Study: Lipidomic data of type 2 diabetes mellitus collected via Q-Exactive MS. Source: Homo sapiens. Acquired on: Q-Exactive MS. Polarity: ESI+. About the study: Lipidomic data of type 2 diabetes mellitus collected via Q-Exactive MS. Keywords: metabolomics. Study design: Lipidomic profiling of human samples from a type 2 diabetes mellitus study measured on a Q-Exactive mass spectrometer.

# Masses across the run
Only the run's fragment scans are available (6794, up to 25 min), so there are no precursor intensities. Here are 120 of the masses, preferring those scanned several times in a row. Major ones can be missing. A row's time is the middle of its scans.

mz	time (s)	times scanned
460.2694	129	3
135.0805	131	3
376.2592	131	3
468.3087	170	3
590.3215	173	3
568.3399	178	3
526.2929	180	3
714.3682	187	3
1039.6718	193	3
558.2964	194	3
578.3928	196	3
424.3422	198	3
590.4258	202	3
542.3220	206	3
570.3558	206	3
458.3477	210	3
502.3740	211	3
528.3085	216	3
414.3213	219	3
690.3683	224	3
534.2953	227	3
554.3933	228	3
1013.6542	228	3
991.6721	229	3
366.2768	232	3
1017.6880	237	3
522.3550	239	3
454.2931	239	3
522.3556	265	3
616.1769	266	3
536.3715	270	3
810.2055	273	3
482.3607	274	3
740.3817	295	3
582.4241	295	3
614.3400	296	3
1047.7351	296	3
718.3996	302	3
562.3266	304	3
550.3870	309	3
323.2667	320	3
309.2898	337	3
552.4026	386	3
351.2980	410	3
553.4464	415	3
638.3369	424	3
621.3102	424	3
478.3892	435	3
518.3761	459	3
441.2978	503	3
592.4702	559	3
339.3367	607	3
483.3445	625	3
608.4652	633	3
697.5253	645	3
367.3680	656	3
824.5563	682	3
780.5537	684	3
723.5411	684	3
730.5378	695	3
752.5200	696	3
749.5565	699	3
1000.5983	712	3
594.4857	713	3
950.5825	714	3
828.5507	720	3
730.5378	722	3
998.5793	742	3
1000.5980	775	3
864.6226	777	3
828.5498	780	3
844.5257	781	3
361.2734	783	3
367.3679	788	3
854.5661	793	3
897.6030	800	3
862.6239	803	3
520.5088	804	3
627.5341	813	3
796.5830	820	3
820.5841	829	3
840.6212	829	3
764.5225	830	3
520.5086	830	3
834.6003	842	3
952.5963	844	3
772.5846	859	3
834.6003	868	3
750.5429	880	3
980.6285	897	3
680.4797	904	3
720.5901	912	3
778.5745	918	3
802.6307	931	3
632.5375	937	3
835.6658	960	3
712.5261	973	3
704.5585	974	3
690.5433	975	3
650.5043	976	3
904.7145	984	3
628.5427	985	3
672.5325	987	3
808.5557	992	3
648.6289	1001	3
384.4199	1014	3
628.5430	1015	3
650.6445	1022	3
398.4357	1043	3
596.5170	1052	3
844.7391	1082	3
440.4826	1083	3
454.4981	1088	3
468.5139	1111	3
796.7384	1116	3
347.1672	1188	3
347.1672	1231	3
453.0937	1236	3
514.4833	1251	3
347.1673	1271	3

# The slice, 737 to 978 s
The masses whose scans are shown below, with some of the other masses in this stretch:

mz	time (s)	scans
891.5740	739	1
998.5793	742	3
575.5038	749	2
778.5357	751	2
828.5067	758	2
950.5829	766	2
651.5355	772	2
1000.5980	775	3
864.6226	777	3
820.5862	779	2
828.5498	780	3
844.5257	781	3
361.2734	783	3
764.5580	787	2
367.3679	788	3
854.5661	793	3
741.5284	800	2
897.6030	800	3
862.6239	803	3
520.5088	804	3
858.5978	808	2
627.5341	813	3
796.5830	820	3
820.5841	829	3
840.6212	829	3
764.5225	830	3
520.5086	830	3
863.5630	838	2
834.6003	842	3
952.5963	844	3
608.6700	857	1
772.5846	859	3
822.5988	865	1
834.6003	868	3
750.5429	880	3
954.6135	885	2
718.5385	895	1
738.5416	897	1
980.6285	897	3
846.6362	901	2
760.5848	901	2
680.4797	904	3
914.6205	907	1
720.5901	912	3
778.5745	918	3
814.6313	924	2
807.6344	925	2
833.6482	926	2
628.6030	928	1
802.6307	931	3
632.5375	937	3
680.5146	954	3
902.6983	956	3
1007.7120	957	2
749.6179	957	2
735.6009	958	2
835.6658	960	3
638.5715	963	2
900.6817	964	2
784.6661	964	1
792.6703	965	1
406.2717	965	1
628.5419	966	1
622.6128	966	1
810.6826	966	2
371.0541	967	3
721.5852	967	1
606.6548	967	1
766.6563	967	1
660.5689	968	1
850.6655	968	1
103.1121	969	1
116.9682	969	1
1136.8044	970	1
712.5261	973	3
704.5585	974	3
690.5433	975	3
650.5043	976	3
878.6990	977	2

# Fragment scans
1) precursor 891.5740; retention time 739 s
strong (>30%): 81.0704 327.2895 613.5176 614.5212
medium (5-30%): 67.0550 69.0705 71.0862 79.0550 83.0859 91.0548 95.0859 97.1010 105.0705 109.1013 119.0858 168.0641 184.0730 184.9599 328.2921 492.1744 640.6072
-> Low-mass fragments fit 119.0858 C9H11+, 109.1013 C8H13+, 105.0705 C8H9+, 97.1010 C7H13+, 95.0859 C7H11+, 91.0548 C7H7+, 83.0859 C6H11+, 81.0704 C6H9+, 79.0550 C6H7+, 71.0862 C5H11+, 69.0705 C5H9+.

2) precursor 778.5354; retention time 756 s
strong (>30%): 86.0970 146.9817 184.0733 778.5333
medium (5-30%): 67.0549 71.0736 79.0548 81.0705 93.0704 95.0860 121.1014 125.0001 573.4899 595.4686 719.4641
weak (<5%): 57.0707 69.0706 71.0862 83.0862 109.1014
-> Precursor loses C3H9N to 719.4641. Low-mass fragments fit 121.1014 C9H13+, 95.0860 C7H11+, 93.0704 C7H9+, 86.0970 C5H12N+, 81.0705 C6H9+, 79.0548 C6H7+, 67.0549 C5H7+.

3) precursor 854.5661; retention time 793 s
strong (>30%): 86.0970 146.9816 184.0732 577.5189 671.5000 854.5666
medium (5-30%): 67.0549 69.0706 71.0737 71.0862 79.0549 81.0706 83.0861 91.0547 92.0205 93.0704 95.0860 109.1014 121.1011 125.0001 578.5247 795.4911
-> The ion is C48H82NNaO8P+.
Annotated peaks: 854.5666: C48H82NNaO8P+ precursor; 671.5000: C36H73NaO7P+; 577.5189: C35H70NaO4+; 146.9816: C2H5NaO4P+; 121.1011: C9H13+; 109.1014: C8H13+; 95.0860: C7H11+; 93.0704: C7H9+; 91.0547: C7H7+; 86.0970: C5H12N+; 83.0861: C6H11+; 81.0706: C6H9+; 79.0549: C6H7+; 71.0862: C5H11+; 69.0706: C5H9+; 67.0549: C5H7+

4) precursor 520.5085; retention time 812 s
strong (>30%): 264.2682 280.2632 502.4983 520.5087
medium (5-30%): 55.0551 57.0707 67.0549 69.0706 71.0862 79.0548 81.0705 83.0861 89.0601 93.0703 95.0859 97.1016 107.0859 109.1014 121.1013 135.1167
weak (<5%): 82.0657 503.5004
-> The ion is C34H66NO2+.
Annotated peaks: 520.5087: C34H66NO2+ precursor; 502.4983: C34H64NO+ loss of H2O; 135.1167: C10H15+; 121.1013: C9H13+; 109.1014: C8H13+; 107.0859: C8H11+; 97.1016: C7H13+; 95.0859: C7H11+; 93.0703: C7H9+; 83.0861: C6H11+; 82.0657: C5H8N+; 81.0705: C6H9+; 79.0548: C6H7+; 71.0862: C5H11+; 69.0706: C5H9+; 67.0549: C5H7+; 57.0707: C4H9+; 55.0551: C4H7+

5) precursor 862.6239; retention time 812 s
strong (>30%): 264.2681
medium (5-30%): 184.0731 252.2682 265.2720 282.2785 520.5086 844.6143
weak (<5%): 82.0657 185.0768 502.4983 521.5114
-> The ion is C46H88NO13+.

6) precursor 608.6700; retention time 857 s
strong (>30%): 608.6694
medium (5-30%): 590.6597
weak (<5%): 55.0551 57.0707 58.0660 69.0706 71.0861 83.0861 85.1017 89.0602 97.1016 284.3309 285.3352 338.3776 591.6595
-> The ion is C41H86NO+.
Annotated peaks: 608.6694: C41H86NO+ precursor; 590.6597: C41H84N+ loss of H2O; 97.1016: C7H13+; 85.1017: C6H13+; 83.0861: C6H11+; 71.0861: C5H11+; 69.0706: C5H9+; 58.0660: C3H8N+; 57.0707: C4H9+; 55.0551: C4H7+

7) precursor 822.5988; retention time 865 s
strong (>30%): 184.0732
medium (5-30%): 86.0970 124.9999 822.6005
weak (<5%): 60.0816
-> The ion is C45H86NNaO8P+. This ion alone may not settle the call.
Annotated peaks: 822.6005: C45H86NNaO8P+ precursor; 86.0970: C5H12N+

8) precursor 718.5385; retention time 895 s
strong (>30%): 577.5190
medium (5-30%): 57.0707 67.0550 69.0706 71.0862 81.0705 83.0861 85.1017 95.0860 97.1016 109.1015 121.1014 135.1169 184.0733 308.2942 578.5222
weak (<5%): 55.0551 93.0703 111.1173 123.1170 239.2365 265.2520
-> The ion is C39H77NO8P+.
Annotated peaks: 577.5190: C37H69O4+; 184.0733: C5H15NO4P+; 135.1169: C10H15+; 123.1170: C9H15+; 121.1014: C9H13+; 109.1015: C8H13+; 97.1016: C7H13+; 95.0860: C7H11+; 93.0703: C7H9+; 85.1017: C6H13+; 83.0861: C6H11+; 81.0705: C6H9+; 71.0862: C5H11+; 69.0706: C5H9+; 67.0550: C5H7+; 57.0707: C4H9+; 55.0551: C4H7+

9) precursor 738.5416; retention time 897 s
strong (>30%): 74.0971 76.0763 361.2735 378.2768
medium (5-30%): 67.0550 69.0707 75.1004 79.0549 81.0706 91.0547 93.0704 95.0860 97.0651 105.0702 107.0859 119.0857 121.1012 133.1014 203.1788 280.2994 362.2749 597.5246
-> Best ion formula, uncertain: C42H77NO7P+.
Annotated peaks: 597.5246: C40H69O3+; 378.2768: C19H41NO4P+; 133.1014: C10H13+; 121.1012: C9H13+; 119.0857: C9H11+; 107.0859: C8H11+; 105.0702: C8H9+; 97.0651: C6H9O+; 95.0860: C7H11+; 93.0704: C7H9+; 91.0547: C7H7+; 81.0706: C6H9+; 79.0549: C6H7+; 76.0763: C3H10NO+; 74.0971: C4H12N+; 69.0707: C5H9+; 67.0550: C5H7+

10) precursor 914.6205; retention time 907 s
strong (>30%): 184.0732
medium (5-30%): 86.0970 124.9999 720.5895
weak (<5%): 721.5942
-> Best ion formula, uncertain: C51H90NNaO9P+. This ion alone may not settle the call.
Annotated peaks: 86.0970: C5H12N+

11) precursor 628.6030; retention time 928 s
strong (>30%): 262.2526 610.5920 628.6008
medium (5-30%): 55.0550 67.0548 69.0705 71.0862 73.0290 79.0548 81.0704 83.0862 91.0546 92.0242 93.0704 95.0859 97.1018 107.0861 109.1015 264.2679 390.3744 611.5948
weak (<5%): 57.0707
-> Low-mass fragments fit 109.1015 C8H13+, 107.0861 C8H11+, 97.1018 C7H13+, 95.0859 C7H11+, 93.0704 C7H9+, 92.0242 C4H2N3+, 91.0546 C7H7+, 83.0862 C6H11+, 81.0704 C6H9+, 79.0548 C6H7+, 73.0290 C3H5O2+, 71.0862 C5H11+, 69.0705 C5H9+, 67.0548 C5H7+.

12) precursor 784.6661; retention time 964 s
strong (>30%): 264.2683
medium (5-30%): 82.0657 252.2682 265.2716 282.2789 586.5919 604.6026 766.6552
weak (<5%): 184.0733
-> Lipid: HexCer 18:1;O2/22:0 (C46H89NO8, [M+H]+).
Annotated peaks: 604.6026: C40H78NO2+; 82.0657: C5H8N+

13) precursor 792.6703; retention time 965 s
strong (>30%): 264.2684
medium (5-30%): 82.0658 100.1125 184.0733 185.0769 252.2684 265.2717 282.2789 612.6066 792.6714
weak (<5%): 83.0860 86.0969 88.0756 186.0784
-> The ion is C48H90NO7+.

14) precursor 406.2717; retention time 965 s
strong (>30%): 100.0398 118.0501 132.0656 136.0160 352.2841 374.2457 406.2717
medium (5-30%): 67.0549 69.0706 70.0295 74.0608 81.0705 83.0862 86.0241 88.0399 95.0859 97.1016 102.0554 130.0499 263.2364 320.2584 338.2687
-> Precursor loses CH4O to 374.2457. Low-mass fragments fit 132.0656 C5H10NO3+, 130.0499 C5H8NO3+, 118.0501 C4H8NO3+, 102.0554 C4H8NO2+, 100.0398 C4H6NO2+, 97.1016 C7H13+, 95.0859 C7H11+, 88.0399 C3H6NO2+, 86.0241 C3H4NO2+, 83.0862 C6H11+, 81.0705 C6H9+, 74.0608 C3H8NO+, 70.0295 C3H4NO+, 69.0706 C5H9+, 67.0549 C5H7+. Formula candidates: C20H41NO5P+ 0.18.

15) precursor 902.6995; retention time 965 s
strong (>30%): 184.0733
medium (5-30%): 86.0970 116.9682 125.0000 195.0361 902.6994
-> C54H97NO7P+; most likely C54H96NO7P as [M+H]+. No structure assigned.
Annotated peaks: 902.6994: C54H97NO7P+ precursor; 184.0733: C5H15NO4P+; 125.0000: C2H6O4P+; 86.0970: C5H12N+

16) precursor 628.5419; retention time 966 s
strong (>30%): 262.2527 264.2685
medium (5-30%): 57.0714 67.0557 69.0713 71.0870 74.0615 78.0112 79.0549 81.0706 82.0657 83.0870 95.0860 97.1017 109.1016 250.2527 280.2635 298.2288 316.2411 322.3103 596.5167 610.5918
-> Precursor loses CH4O to 596.5167. Low-mass fragments fit 109.1016 C8H13+, 97.1017 C7H13+, 95.0860 C7H11+, 82.0657 C5H8N+, 81.0706 C6H9+, 79.0549 C6H7+.

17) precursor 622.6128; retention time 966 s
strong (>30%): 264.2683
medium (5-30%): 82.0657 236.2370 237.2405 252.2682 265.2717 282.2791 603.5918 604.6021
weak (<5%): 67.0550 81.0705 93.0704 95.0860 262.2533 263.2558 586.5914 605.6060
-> Fragments are those of a ceramide. Mass fits Cer 18:1;O2/22:0, C40H79NO3, as [M+H]+.
Annotated peaks: 282.2791: C18H36NO+; 236.2370: C16H30N+; 95.0860: C7H11+; 82.0657: C5H8N+; 81.0705: C6H9+

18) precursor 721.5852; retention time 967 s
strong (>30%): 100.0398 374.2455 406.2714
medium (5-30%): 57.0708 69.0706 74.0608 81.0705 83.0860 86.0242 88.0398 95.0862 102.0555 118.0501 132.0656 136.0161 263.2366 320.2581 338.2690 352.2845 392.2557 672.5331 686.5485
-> Low-mass fragments fit 132.0656 C5H10NO3+, 118.0501 C4H8NO3+, 102.0555 C4H8NO2+, 100.0398 C4H6NO2+, 95.0862 C7H11+, 88.0398 C3H6NO2+, 86.0242 C3H4NO2+, 83.0860 C6H11+, 81.0705 C6H9+, 74.0608 C3H8NO+, 69.0706 C5H9+. Formula candidates: C41H77N4O6+ 0.09.

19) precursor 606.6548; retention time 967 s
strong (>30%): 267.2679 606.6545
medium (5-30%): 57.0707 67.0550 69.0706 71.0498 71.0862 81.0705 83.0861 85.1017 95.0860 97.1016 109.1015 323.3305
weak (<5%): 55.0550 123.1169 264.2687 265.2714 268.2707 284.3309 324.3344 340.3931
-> Low-mass fragments fit 123.1169 C9H15+, 109.1015 C8H13+, 97.1016 C7H13+, 95.0860 C7H11+, 85.1017 C6H13+, 83.0861 C6H11+, 81.0705 C6H9+, 71.0862 C5H11+, 71.0498 C4H7O+, 69.0706 C5H9+, 67.0550 C5H7+.

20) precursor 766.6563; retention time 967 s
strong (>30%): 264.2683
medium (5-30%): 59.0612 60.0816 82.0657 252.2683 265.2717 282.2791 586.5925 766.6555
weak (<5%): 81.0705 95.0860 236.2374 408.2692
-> Elutes with scan 12, and the two masses fit one molecule, C46H89NO8, as [M+H]+ there and [M+H-H2O]+ here. That would make the ion C46H88NO7+.

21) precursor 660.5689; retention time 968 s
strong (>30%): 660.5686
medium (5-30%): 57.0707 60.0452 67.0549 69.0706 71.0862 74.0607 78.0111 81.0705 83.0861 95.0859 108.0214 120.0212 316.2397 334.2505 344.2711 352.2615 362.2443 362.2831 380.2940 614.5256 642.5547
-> Appears at about the same time as scan 17, and together they fit one molecule, C40H79NO3, as [M+H]+ there and [M+K]+ here. That would make the ion C40H79KNO3+.
Annotated peaks: 660.5686: C40H79KNO3+ precursor; 380.2940: C21H43KNO2+; 362.2831: C21H41KNO+; 352.2615: C19H39KNO2+; 120.0212: C5H7KN+; 108.0214: C4H7KN+; 95.0859: C7H11+; 83.0861: C6H11+; 81.0705: C6H9+; 74.0607: C3H8NO+; 71.0862: C5H11+; 69.0706: C5H9+; 67.0549: C5H7+; 60.0452: C2H6NO+; 57.0707: C4H9+

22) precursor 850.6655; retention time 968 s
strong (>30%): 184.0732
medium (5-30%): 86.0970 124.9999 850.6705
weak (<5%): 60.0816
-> Likely the lipid PC O-42:5 (C50H92NO7P, [M+H]+).
Annotated peaks: 850.6705: C50H93NO7P+ precursor; 184.0732: C5H15NO4P+; 124.9999: C2H6O4P+; 86.0970: C5H12N+

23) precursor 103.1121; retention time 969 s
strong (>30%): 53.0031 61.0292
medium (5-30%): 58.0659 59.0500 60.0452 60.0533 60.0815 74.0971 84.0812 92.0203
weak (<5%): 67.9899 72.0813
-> Low-mass fragments fit 74.0971 C4H12N+.

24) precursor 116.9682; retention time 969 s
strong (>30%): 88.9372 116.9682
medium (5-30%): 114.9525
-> Likely inorganic or metal-containing ion.

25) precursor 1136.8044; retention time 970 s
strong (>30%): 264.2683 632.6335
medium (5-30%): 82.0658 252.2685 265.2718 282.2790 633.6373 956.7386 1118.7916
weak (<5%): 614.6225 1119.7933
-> The ion is C60H114NO18+.

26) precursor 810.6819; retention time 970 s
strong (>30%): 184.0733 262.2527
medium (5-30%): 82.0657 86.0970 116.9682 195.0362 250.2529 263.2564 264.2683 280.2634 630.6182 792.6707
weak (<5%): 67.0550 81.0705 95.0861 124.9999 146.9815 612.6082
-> Low-mass fragments fit 86.0970 C5H12N+, 82.0657 C5H8N+.

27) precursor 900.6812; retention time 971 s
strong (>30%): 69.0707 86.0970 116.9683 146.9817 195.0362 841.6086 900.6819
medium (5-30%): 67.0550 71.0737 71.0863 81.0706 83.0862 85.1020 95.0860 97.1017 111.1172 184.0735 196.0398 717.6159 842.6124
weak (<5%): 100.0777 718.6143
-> Precursor loses C3H9N to 841.6086. Low-mass fragments fit 111.1172 C8H15+, 97.1017 C7H13+, 95.0860 C7H11+, 86.0970 C5H12N+, 83.0862 C6H11+, 81.0706 C6H9+.

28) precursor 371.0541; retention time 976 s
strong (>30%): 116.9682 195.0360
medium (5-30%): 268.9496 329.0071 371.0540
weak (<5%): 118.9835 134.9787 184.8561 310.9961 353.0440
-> Likely metal adduct ion.

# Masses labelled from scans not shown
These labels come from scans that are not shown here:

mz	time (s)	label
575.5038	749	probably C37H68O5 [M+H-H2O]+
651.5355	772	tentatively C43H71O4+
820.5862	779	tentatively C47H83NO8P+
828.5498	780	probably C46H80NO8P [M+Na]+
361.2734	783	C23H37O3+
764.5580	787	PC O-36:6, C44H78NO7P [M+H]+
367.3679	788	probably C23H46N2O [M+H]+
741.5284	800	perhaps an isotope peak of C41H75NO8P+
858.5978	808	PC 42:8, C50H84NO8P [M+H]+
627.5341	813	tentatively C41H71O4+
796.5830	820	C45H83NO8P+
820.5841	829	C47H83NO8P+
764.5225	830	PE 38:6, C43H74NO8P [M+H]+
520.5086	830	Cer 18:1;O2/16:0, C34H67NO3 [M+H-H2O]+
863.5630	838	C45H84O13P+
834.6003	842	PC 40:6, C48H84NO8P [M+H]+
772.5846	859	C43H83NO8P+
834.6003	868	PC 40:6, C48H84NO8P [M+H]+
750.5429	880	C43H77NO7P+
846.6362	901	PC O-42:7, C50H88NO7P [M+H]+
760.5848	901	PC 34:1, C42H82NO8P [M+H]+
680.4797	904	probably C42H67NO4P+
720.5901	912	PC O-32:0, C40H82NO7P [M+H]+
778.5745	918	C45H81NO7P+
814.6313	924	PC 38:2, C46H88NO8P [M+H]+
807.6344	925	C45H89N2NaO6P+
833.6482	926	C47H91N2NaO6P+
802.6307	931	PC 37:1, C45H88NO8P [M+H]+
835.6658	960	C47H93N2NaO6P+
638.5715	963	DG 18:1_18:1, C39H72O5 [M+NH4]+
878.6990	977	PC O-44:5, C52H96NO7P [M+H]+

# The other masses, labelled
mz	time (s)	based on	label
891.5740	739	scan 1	not assigned
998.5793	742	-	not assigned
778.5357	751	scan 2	not assigned
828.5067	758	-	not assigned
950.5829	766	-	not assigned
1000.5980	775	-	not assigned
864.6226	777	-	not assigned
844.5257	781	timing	probably [M+K]+ of the molecule that gives 828.5498 (C46H80NO8P)
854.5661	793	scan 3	C48H82NNaO8P+
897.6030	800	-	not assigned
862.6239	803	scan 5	probably C46H88NO13+
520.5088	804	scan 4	C34H66NO2+
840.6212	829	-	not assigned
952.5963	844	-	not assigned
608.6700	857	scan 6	C41H86NO+
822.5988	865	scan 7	probably C45H86NNaO8P+
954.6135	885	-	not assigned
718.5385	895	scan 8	C39H77NO8P+
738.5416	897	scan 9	tentatively C42H77NO7P+
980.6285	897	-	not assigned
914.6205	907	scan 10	tentatively C51H90NNaO9P+
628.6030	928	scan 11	not assigned
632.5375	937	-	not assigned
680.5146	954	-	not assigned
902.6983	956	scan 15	probably C54H96NO7P [M+H]+
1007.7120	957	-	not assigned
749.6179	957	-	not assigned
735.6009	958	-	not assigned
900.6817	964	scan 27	not assigned
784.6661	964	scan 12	HexCer 18:1;O2/22:0, C46H89NO8 [M+H]+
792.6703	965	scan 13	probably C48H90NO7+
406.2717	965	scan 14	not assigned
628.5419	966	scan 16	not assigned
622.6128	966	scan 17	Cer 18:1;O2/22:0, C40H79NO3 [M+H]+
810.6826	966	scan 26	not assigned
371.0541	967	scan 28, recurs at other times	probably a metal adduct ion (perhaps background, or a peak's tail)
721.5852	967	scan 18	not assigned
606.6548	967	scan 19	not assigned
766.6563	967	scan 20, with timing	probably [M+H-H2O]+ of the molecule that gives 784.6661 (HexCer 18:1;O2/22:0)
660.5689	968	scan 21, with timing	probably [M+K]+ of the molecule that gives 622.6128 (Cer 18:1;O2/22:0)
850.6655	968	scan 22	likely PC O-42:5, C50H92NO7P [M+H]+
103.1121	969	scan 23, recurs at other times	not assigned (perhaps background, or a peak's tail)
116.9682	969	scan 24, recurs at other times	probably an inorganic or metal-containing ion (perhaps background, or a peak's tail)
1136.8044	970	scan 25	probably C60H114NO18+
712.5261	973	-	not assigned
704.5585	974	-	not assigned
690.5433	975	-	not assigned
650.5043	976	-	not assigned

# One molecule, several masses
- At 780 s, 2 masses probably come from one molecule, C46H80NO8P: 828.5498 [M+Na]+ and 844.5257 [M+K]+.
- At 964 s, 2 masses probably come from one molecule, HexCer 18:1;O2/22:0 (C46H89NO8): 784.6661 [M+H]+ and 766.6563 [M+H-H2O]+.
- At 966 s, 2 masses probably come from one molecule, Cer 18:1;O2/22:0 (C40H79NO3): 622.6128 [M+H]+ and 660.5689 [M+K]+.